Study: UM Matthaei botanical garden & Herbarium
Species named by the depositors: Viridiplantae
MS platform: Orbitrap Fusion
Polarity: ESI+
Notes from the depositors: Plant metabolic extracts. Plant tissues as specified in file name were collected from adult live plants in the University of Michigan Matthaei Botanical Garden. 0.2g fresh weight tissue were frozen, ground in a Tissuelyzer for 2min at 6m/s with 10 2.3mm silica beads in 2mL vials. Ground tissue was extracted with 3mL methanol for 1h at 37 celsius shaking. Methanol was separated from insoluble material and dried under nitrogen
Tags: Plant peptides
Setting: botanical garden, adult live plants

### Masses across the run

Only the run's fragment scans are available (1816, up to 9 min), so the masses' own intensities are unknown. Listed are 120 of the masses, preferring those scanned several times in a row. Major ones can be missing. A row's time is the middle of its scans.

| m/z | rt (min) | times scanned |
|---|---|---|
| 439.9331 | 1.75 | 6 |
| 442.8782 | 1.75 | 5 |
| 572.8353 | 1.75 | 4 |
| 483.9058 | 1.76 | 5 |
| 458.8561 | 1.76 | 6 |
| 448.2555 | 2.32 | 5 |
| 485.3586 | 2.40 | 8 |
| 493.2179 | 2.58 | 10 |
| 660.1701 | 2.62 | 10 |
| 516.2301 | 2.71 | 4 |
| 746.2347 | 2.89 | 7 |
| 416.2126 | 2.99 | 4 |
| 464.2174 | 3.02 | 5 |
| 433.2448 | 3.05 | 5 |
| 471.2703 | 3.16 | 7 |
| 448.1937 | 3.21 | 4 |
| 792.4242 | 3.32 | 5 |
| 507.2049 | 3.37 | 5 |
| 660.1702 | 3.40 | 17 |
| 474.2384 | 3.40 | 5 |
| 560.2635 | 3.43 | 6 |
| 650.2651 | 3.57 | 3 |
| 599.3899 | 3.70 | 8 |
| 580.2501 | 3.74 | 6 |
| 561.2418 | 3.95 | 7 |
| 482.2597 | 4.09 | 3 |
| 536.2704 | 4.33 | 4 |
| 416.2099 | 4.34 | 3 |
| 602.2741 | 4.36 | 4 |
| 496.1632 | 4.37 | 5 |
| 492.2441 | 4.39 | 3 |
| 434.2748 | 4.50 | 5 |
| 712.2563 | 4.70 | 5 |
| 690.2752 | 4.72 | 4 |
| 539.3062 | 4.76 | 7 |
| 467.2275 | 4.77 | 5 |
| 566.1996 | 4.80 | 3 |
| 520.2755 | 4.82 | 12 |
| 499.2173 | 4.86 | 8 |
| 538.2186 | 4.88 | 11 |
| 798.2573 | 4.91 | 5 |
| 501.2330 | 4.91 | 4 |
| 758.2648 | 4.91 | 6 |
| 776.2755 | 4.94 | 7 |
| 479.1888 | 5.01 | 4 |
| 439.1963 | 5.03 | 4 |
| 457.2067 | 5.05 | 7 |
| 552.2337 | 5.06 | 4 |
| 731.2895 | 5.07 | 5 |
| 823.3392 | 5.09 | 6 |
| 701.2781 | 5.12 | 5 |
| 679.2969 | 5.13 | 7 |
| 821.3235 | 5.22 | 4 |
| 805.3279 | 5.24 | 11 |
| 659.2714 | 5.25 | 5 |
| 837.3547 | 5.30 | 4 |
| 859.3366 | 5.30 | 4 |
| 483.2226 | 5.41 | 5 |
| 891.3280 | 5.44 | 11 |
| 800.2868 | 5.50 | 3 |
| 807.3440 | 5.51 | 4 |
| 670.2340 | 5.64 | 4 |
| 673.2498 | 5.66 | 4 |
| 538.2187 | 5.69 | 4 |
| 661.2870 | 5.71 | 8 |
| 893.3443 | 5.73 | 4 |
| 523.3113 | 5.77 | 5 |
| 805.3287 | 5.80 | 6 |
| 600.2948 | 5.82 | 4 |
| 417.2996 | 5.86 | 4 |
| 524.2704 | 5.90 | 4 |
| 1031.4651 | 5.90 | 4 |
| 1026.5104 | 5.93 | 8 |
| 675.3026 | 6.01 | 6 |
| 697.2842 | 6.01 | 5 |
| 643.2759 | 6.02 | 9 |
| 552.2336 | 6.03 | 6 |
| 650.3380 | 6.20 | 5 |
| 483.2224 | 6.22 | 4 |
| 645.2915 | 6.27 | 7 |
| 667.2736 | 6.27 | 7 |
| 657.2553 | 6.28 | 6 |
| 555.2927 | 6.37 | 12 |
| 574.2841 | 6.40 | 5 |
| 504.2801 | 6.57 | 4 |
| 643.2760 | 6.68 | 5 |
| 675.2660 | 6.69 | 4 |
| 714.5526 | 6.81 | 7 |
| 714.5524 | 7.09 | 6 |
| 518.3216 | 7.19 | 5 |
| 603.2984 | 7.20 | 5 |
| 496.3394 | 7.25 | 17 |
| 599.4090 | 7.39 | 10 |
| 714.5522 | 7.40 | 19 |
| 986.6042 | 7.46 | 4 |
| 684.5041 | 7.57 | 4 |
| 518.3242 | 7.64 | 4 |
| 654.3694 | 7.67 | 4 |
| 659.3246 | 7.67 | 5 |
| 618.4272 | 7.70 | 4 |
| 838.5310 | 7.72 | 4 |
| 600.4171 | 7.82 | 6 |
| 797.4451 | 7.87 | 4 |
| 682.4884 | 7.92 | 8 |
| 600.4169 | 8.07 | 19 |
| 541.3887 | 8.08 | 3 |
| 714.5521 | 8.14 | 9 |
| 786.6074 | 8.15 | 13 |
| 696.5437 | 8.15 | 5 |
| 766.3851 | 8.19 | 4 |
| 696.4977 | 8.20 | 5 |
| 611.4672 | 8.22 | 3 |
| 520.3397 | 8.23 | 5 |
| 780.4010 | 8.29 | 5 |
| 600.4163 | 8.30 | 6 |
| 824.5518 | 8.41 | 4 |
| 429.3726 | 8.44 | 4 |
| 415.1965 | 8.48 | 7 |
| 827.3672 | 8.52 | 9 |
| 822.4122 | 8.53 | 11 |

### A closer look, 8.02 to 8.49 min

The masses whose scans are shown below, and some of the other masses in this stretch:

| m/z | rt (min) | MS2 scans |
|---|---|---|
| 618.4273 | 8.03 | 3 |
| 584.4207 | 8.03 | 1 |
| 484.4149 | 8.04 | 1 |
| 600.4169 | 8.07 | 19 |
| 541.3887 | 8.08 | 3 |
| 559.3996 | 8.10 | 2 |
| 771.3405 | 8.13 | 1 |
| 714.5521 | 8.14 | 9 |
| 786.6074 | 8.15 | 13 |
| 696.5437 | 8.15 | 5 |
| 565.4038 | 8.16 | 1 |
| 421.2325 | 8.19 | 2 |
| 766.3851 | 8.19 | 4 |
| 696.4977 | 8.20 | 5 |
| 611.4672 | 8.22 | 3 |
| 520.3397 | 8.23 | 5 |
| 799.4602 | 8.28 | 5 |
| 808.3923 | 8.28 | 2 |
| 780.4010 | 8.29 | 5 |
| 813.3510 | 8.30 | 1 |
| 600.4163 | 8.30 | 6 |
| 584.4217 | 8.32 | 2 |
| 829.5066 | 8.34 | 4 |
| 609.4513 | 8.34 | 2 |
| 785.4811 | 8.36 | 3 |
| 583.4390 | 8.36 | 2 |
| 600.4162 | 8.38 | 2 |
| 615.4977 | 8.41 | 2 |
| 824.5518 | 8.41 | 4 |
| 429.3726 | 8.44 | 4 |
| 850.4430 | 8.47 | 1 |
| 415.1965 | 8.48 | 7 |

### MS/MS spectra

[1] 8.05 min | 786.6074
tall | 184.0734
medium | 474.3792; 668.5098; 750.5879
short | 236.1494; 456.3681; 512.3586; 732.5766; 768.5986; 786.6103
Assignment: Mass differences fit H2O to 768.5986, 2 H2O to 750.5879. No formula scored well. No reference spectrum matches.

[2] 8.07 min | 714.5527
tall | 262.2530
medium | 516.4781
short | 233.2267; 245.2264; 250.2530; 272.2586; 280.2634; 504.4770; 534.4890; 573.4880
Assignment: Tentatively the lipid HexCer 34:2;O3 (C40H75NO9, [M+H]+).
Peak assignments: 233.2267: C17H29+; 245.2264: C18H29+; 250.2530: C17H32N+; 262.2530: C18H32N+; 272.2586: C16H34NO2+; 280.2634: C18H34NO+; 504.4770: C33H62NO2+; 516.4781: C34H62NO2+; 534.4890: C34H64NO3+; 573.4880: C37H65O4+

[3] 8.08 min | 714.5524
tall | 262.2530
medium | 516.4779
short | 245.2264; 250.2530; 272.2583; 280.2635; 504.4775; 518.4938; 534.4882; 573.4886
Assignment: Tentatively the lipid HexCer 34:2;O3 (C40H75NO9, [M+H]+).
Peak assignments: 245.2264: C18H29+; 250.2530: C17H32N+; 262.2530: C18H32N+; 272.2583: C16H34NO2+; 280.2635: C18H34NO+; 504.4775: C33H62NO2+; 516.4779: C34H62NO2+; 518.4938: C34H64NO2+; 534.4882: C34H64NO3+; 573.4886: C37H65O4+

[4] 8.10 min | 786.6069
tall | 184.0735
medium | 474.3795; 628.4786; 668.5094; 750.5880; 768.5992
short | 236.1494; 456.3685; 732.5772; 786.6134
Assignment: Mass differences fit H2O to 768.5992, 2 H2O to 750.5880, 3 H2O to 732.5772. No formula scored well. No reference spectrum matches.

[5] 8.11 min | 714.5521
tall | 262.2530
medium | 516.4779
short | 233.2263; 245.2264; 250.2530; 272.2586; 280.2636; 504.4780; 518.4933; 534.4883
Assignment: Tentatively the lipid HexCer 34:2;O3 (C40H75NO9, [M+H]+).
Peak assignments: 233.2263: C17H29+; 245.2264: C18H29+; 250.2530: C17H32N+; 262.2530: C18H32N+; 272.2586: C16H34NO2+; 280.2636: C18H34NO+; 504.4780: C33H62NO2+; 516.4779: C34H62NO2+; 518.4933: C34H64NO2+; 534.4883: C34H64NO3+

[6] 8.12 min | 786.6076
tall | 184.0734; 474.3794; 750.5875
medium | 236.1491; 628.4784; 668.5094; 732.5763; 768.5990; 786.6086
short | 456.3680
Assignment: Mass differences fit H2O to 768.5990, 2 H2O to 750.5875, 3 H2O to 732.5763. No formula scored well. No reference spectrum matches.

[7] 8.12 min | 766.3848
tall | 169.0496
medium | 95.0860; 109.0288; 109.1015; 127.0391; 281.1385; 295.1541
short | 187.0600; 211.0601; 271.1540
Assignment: C35H60NO17+; most likely C35H56O17 as [M+NH4]+. No structure assigned.
Peak assignments: 95.0860: C7H11+; 109.0288: C6H5O2+; 109.1015: C8H13+; 127.0391: C6H7O3+; 169.0496: C8H9O4+; 187.0600: C8H11O5+; 211.0601: C10H11O5+; 271.1540: C14H23O5+; 281.1385: C15H21O5+; 295.1541: C16H23O5+

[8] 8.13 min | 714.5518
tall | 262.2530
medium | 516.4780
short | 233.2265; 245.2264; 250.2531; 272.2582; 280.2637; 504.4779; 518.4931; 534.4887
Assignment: Tentatively the lipid HexCer 34:2;O3 (C40H75NO9, [M+H]+).
Peak assignments: 245.2264: C18H29+; 250.2531: C17H32N+; 262.2530: C18H32N+; 272.2582: C16H34NO2+; 280.2637: C18H34NO+; 504.4779: C33H62NO2+; 516.4780: C34H62NO2+; 518.4931: C34H64NO2+; 534.4887: C34H64NO3+

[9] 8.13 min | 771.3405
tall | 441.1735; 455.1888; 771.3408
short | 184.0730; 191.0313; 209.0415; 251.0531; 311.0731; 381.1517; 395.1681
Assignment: Comes out with scan 7, and the two masses fit one molecule, C35H56O17, as [M+NH4]+ there and [M+Na]+ here. That would make the ion C35H56NaO17+.
Peak assignments: 191.0313: C8H8NaO4+; 381.1517: C17H26NaO8+; 395.1681: C18H28NaO8+; 441.1735: C19H30NaO10+; 455.1888: C20H32NaO10+; 771.3408: precursor

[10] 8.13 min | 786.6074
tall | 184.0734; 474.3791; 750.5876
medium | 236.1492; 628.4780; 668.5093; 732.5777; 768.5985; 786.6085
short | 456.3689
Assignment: Mass differences fit H2O to 768.5985, 2 H2O to 750.5876, 3 H2O to 732.5777. No formula scored well. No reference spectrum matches.

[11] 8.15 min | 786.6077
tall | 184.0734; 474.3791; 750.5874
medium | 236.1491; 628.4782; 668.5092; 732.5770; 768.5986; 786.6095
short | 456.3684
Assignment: Mass differences fit H2O to 768.5986, 2 H2O to 750.5874, 3 H2O to 732.5770. No formula scored well. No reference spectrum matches.

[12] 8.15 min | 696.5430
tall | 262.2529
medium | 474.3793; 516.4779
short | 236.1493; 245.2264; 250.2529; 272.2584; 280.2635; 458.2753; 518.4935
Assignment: Elutes with scan 2, and the two masses fit one molecule, C40H75NO9, as [M+H]+ there and [M+H-H2O]+ here. Going by this scan only: Tentatively the lipid HexCer 34:3;O2 (C40H73NO8, [M+H]+).
Peak assignments: 236.1493: C10H22NO5+; 245.2264: C18H29+; 250.2529: C17H32N+; 262.2529: C18H32N+; 272.2584: C16H34NO2+; 280.2635: C18H34NO+; 458.2753: C23H40NO8+; 474.3793: C26H52NO6+; 516.4779: C34H62NO2+; 518.4935: C34H64NO2+

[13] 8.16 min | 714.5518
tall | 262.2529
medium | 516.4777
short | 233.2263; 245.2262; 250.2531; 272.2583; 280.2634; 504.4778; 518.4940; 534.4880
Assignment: Tentatively the lipid HexCer 34:2;O3 (C40H75NO9, [M+H]+).
Peak assignments: 245.2262: C18H29+; 250.2531: C17H32N+; 262.2529: C18H32N+; 272.2583: C16H34NO2+; 280.2634: C18H34NO+; 504.4778: C33H62NO2+; 516.4777: C34H62NO2+; 518.4940: C34H64NO2+; 534.4880: C34H64NO3+

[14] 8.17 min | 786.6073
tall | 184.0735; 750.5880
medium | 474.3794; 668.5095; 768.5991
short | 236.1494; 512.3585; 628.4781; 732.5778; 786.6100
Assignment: Mass differences fit H2O to 768.5991, 2 H2O to 750.5880, 3 H2O to 732.5778. No formula scored well. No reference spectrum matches.

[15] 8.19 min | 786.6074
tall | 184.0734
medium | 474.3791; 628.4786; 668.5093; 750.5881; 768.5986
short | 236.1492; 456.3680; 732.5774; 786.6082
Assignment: Mass differences fit H2O to 768.5986, 2 H2O to 750.5881, 3 H2O to 732.5774. No formula scored well. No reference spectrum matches.

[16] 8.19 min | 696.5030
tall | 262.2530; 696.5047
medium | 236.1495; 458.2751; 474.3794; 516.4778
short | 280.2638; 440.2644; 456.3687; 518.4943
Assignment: Formula candidates: C39H70NO9+, score 0.84. Top candidate: [M+H]+ of C39H69NO9. If C39H70NO9+: assigned ions: 518.4943 C34H64NO2+, 516.4778 C34H62NO2+, 474.3794 C26H52NO6+, 458.2751 C23H40NO8+, 456.3687 C26H50NO5+, 440.2644 C23H38NO7+, 280.2638 C18H34NO+, 262.2530 C18H32N+, 236.1495 C10H22NO5+. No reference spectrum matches.

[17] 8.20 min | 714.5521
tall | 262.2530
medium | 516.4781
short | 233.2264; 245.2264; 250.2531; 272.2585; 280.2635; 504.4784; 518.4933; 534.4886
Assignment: Tentatively the lipid HexCer 34:2;O3 (C40H75NO9, [M+H]+).
Peak assignments: 233.2264: C17H29+; 245.2264: C18H29+; 250.2531: C17H32N+; 262.2530: C18H32N+; 272.2585: C16H34NO2+; 280.2635: C18H34NO+; 516.4781: C34H62NO2+; 518.4933: C34H64NO2+; 534.4886: C34H64NO3+

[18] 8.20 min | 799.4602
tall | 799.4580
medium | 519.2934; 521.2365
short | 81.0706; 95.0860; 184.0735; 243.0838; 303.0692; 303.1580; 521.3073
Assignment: Fragments with one fitting formula: 95.0860 C7H11+, 81.0706 C6H9+. No formula scored well. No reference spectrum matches.

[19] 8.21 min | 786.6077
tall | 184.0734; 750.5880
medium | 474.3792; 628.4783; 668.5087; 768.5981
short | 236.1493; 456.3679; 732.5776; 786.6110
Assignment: Mass differences fit H2O to 768.5981, 2 H2O to 750.5880, 3 H2O to 732.5776. No formula scored well. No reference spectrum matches.

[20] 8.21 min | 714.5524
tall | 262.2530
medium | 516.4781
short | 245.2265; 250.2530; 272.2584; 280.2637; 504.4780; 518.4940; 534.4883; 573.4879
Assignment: Tentatively the lipid HexCer 34:2;O3 (C40H75NO9, [M+H]+).
Peak assignments: 245.2265: C18H29+; 250.2530: C17H32N+; 262.2530: C18H32N+; 272.2584: C16H34NO2+; 280.2637: C18H34NO+; 504.4780: C33H62NO2+; 516.4781: C34H62NO2+; 518.4940: C34H64NO2+; 534.4883: C34H64NO3+; 573.4879: C37H65O4+

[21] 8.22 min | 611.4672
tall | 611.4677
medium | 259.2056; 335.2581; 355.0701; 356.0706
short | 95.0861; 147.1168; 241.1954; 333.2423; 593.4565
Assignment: Ion formula probably C39H63O5+.
Peak assignments: 95.0861: C7H11+; 147.1168: C11H15+; 241.1954: C18H25+; 259.2056: C18H27O+; 333.2423: C21H33O3+; 335.2581: C21H35O3+; 593.4565: C39H61O4+ loss of H2O; 611.4677: precursor

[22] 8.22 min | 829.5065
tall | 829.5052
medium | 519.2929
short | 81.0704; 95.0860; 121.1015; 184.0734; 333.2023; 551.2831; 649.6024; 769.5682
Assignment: Fragments with one fitting formula: 121.1015 C9H13+, 95.0860 C7H11+, 81.0704 C6H9+. No formula scored well. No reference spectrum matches.

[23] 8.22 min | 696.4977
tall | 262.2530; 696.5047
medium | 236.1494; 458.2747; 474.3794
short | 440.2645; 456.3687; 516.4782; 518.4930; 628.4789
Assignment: Formula candidates: C39H71NO7P+, score 0.22. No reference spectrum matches.

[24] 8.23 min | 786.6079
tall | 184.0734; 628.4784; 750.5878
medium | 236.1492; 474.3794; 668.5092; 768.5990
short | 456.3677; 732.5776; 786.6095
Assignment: Mass differences fit H2O to 768.5990, 2 H2O to 750.5878, 3 H2O to 732.5776. No formula scored well. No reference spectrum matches.

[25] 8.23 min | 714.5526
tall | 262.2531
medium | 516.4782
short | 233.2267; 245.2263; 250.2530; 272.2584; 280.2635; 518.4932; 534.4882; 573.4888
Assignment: Tentatively the lipid HexCer 34:2;O3 (C40H75NO9, [M+H]+).
Peak assignments: 233.2267: C17H29+; 245.2263: C18H29+; 250.2530: C17H32N+; 262.2531: C18H32N+; 272.2584: C16H34NO2+; 280.2635: C18H34NO+; 516.4782: C34H62NO2+; 518.4932: C34H64NO2+; 534.4882: C34H64NO3+; 573.4888: C37H65O4+

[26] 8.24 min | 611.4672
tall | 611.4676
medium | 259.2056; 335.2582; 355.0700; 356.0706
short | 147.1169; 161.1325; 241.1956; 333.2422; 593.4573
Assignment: Ion formula probably C39H63O5+.
Peak assignments: 147.1169: C11H15+; 161.1325: C12H17+; 241.1956: C18H25+; 259.2056: C18H27O+; 333.2422: C21H33O3+; 335.2582: C21H35O3+; 593.4573: C39H61O4+ loss of H2O; 611.4676: precursor

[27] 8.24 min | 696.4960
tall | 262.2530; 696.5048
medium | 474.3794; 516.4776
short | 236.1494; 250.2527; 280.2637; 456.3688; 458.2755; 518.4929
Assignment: Formula candidates: C39H71NO7P+, score 0.84. Top candidate: [M+H]+ of C39H70NO7P. If C39H71NO7P+: fragments: 518.4929 C34H64NO2+, 516.4776 C34H62NO2+, 280.2637 C18H34NO+, 262.2530 C18H32N+, 250.2527 C17H32N+. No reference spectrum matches.

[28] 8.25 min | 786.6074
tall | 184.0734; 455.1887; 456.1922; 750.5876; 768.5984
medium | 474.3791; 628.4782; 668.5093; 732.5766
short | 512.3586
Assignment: Mass differences fit H2O to 768.5984, 2 H2O to 750.5876, 3 H2O to 732.5766. No formula scored well. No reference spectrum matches.

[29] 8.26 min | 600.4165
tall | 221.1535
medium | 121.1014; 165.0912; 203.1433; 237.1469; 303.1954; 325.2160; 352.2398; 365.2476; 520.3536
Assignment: Fragments with one fitting formula: 121.1014 C9H13+. No formula scored well. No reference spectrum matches.

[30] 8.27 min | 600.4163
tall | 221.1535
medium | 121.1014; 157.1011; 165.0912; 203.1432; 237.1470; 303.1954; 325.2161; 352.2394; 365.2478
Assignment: Fragments with one fitting formula: 157.1011 C12H13+, 121.1014 C9H13+. No formula scored well. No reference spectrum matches.

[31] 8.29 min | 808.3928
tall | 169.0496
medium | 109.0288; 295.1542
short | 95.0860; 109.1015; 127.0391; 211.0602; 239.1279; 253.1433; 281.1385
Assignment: C37H62NO18+; most likely C37H58O18 as [M+NH4]+. No structure assigned.
Peak assignments: 95.0860: C7H11+; 109.0288: C6H5O2+; 109.1015: C8H13+; 127.0391: C6H7O3+; 169.0496: C8H9O4+; 211.0602: C10H11O5+; 253.1433: C14H21O4+; 281.1385: C15H21O5+; 295.1542: C16H23O5+

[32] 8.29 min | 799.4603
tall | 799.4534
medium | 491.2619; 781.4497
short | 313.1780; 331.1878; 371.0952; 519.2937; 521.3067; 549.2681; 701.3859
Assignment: Mass differences fit H2O to 781.4497. No formula scored well. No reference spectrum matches.

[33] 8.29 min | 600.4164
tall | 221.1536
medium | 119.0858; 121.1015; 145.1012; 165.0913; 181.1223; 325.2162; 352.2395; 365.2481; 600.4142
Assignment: Fragments with one fitting formula: 165.0913 C10H13O2+, 145.1012 C11H13+, 121.1015 C9H13+, 119.0858 C9H11+. No formula scored well. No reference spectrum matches.

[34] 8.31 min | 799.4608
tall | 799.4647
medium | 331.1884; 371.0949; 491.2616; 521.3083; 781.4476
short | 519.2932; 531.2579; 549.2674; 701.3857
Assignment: Ion formula probably C43H68NaO12+.
Peak assignments: 331.1884: C18H28NaO4+; 371.0949: C14H20NaO10+; 491.2616: C25H40NaO8+; 519.2932: C27H44NaO8+; 521.3083: C27H46NaO8+; 549.2674: C27H42NaO10+; 701.3857: C37H58NaO11+ loss of C6H10O; 799.4647: precursor

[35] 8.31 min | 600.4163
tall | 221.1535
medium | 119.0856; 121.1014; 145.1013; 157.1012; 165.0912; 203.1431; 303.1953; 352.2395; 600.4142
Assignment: Fragments with one fitting formula: 157.1012 C12H13+, 145.1013 C11H13+, 121.1014 C9H13+, 119.0856 C9H11+. No formula scored well. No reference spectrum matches.

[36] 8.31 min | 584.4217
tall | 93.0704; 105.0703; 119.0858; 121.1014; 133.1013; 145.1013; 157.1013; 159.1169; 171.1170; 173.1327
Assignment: Fragments with one fitting formula: 173.1327 C13H17+, 171.1170 C13H15+, 159.1169 C12H15+, 157.1013 C12H13+, 145.1013 C11H13+, 133.1013 C10H13+, 121.1014 C9H13+, 119.0858 C9H11+, 105.0703 C8H9+, 93.0704 C7H9+. No formula scored well. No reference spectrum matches.

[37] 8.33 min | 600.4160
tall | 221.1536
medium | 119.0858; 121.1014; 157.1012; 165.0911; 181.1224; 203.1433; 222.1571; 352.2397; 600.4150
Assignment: Fragments with one fitting formula: 157.1012 C12H13+, 121.1014 C9H13+, 119.0858 C9H11+. No formula scored well. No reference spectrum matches.

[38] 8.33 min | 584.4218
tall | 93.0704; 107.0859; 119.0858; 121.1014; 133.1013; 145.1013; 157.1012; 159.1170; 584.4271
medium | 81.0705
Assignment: Fragments with one fitting formula: 159.1170 C12H15+, 157.1012 C12H13+, 145.1013 C11H13+, 133.1013 C10H13+, 121.1014 C9H13+, 119.0858 C9H11+, 107.0859 C8H11+, 93.0704 C7H9+, 81.0705 C6H9+. No formula scored well. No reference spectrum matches.

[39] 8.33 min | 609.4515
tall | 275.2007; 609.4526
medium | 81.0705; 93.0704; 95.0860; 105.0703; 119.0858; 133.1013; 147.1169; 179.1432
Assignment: Ion formula probably C39H61O5+.
Peak assignments: 81.0705: C6H9+; 93.0704: C7H9+; 95.0860: C7H11+; 105.0703: C8H9+; 119.0858: C9H11+; 133.1013: C10H13+; 147.1169: C11H15+; 179.1432: C12H19O+; 275.2007: C18H27O2+; 609.4526: precursor

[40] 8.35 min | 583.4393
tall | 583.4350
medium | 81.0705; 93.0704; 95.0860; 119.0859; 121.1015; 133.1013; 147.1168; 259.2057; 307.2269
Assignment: Fragments with one fitting formula: 147.1168 C11H15+, 133.1013 C10H13+, 121.1015 C9H13+, 119.0859 C9H11+, 95.0860 C7H11+, 93.0704 C7H9+, 81.0705 C6H9+. Formula candidates: C34H63O5S+, score 0.25; C30H63O10+, score 0.14. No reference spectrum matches.

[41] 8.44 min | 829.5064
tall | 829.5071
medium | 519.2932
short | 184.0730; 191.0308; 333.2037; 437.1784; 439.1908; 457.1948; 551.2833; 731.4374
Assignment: Ion formula probably C42H73N2O14+. Another ion of the same compound would help confirm this.
Peak assignments: 191.0308: C5H7N2O6+; 439.1908: C29H27O4+; 519.2932: C24H43N2O10+; 551.2833: C24H43N2O12+; 731.4374: C41H63O11+; 829.5071: precursor

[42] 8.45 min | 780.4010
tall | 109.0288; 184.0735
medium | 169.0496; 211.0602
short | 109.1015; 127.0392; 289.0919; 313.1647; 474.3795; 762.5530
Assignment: Fragments with one fitting formula: 109.1015 C8H13+, 109.0288 C6H5O2+. No formula scored well. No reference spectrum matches.

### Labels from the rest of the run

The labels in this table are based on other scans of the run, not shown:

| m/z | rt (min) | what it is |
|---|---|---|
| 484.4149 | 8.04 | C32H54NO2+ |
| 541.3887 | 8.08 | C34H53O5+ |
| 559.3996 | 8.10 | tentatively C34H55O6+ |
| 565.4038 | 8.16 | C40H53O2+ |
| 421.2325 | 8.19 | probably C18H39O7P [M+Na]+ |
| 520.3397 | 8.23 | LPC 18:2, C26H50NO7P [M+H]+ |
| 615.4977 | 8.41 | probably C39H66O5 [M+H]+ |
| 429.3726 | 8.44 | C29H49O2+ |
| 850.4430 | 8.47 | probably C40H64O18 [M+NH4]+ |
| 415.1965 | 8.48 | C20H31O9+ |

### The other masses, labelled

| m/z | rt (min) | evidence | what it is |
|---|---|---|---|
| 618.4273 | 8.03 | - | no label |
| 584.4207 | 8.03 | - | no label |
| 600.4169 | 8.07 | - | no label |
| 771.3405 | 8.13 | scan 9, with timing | probably [M+Na]+ of the molecule that gives 766.3851 (C35H56O17) |
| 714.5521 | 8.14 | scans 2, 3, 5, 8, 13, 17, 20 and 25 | tentatively HexCer 34:2;O3, C40H75NO9 [M+H]+ |
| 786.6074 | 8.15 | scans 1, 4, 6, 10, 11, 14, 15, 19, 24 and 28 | no label |
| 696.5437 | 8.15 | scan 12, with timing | tentatively HexCer 34:3;O2, C40H73NO8 [M+H]+, though it may just be [M+H-H2O]+ of the molecule that gives 714.5521 (tentatively HexCer 34:2;O3) |
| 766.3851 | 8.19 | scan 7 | probably C35H56O17 [M+NH4]+ |
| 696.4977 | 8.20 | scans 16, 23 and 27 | no label |
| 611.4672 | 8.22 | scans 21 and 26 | tentatively C39H63O5+ |
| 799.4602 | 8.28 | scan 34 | tentatively C43H68NaO12+ |
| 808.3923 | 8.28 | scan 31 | probably C37H58O18 [M+NH4]+ |
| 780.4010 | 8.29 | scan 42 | no label |
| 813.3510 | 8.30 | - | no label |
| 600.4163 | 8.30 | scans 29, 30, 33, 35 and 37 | no label |
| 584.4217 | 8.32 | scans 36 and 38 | no label |
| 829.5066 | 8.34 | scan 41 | tentatively C42H73N2O14+ |
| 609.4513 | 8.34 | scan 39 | tentatively C39H61O5+ |
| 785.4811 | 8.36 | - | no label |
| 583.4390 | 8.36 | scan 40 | no label |
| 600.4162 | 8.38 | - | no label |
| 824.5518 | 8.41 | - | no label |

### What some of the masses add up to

- At 8.19 min, 2 masses probably come from one molecule, C35H56O17: 766.3851 [M+NH4]+ and 771.3405 [M+Na]+.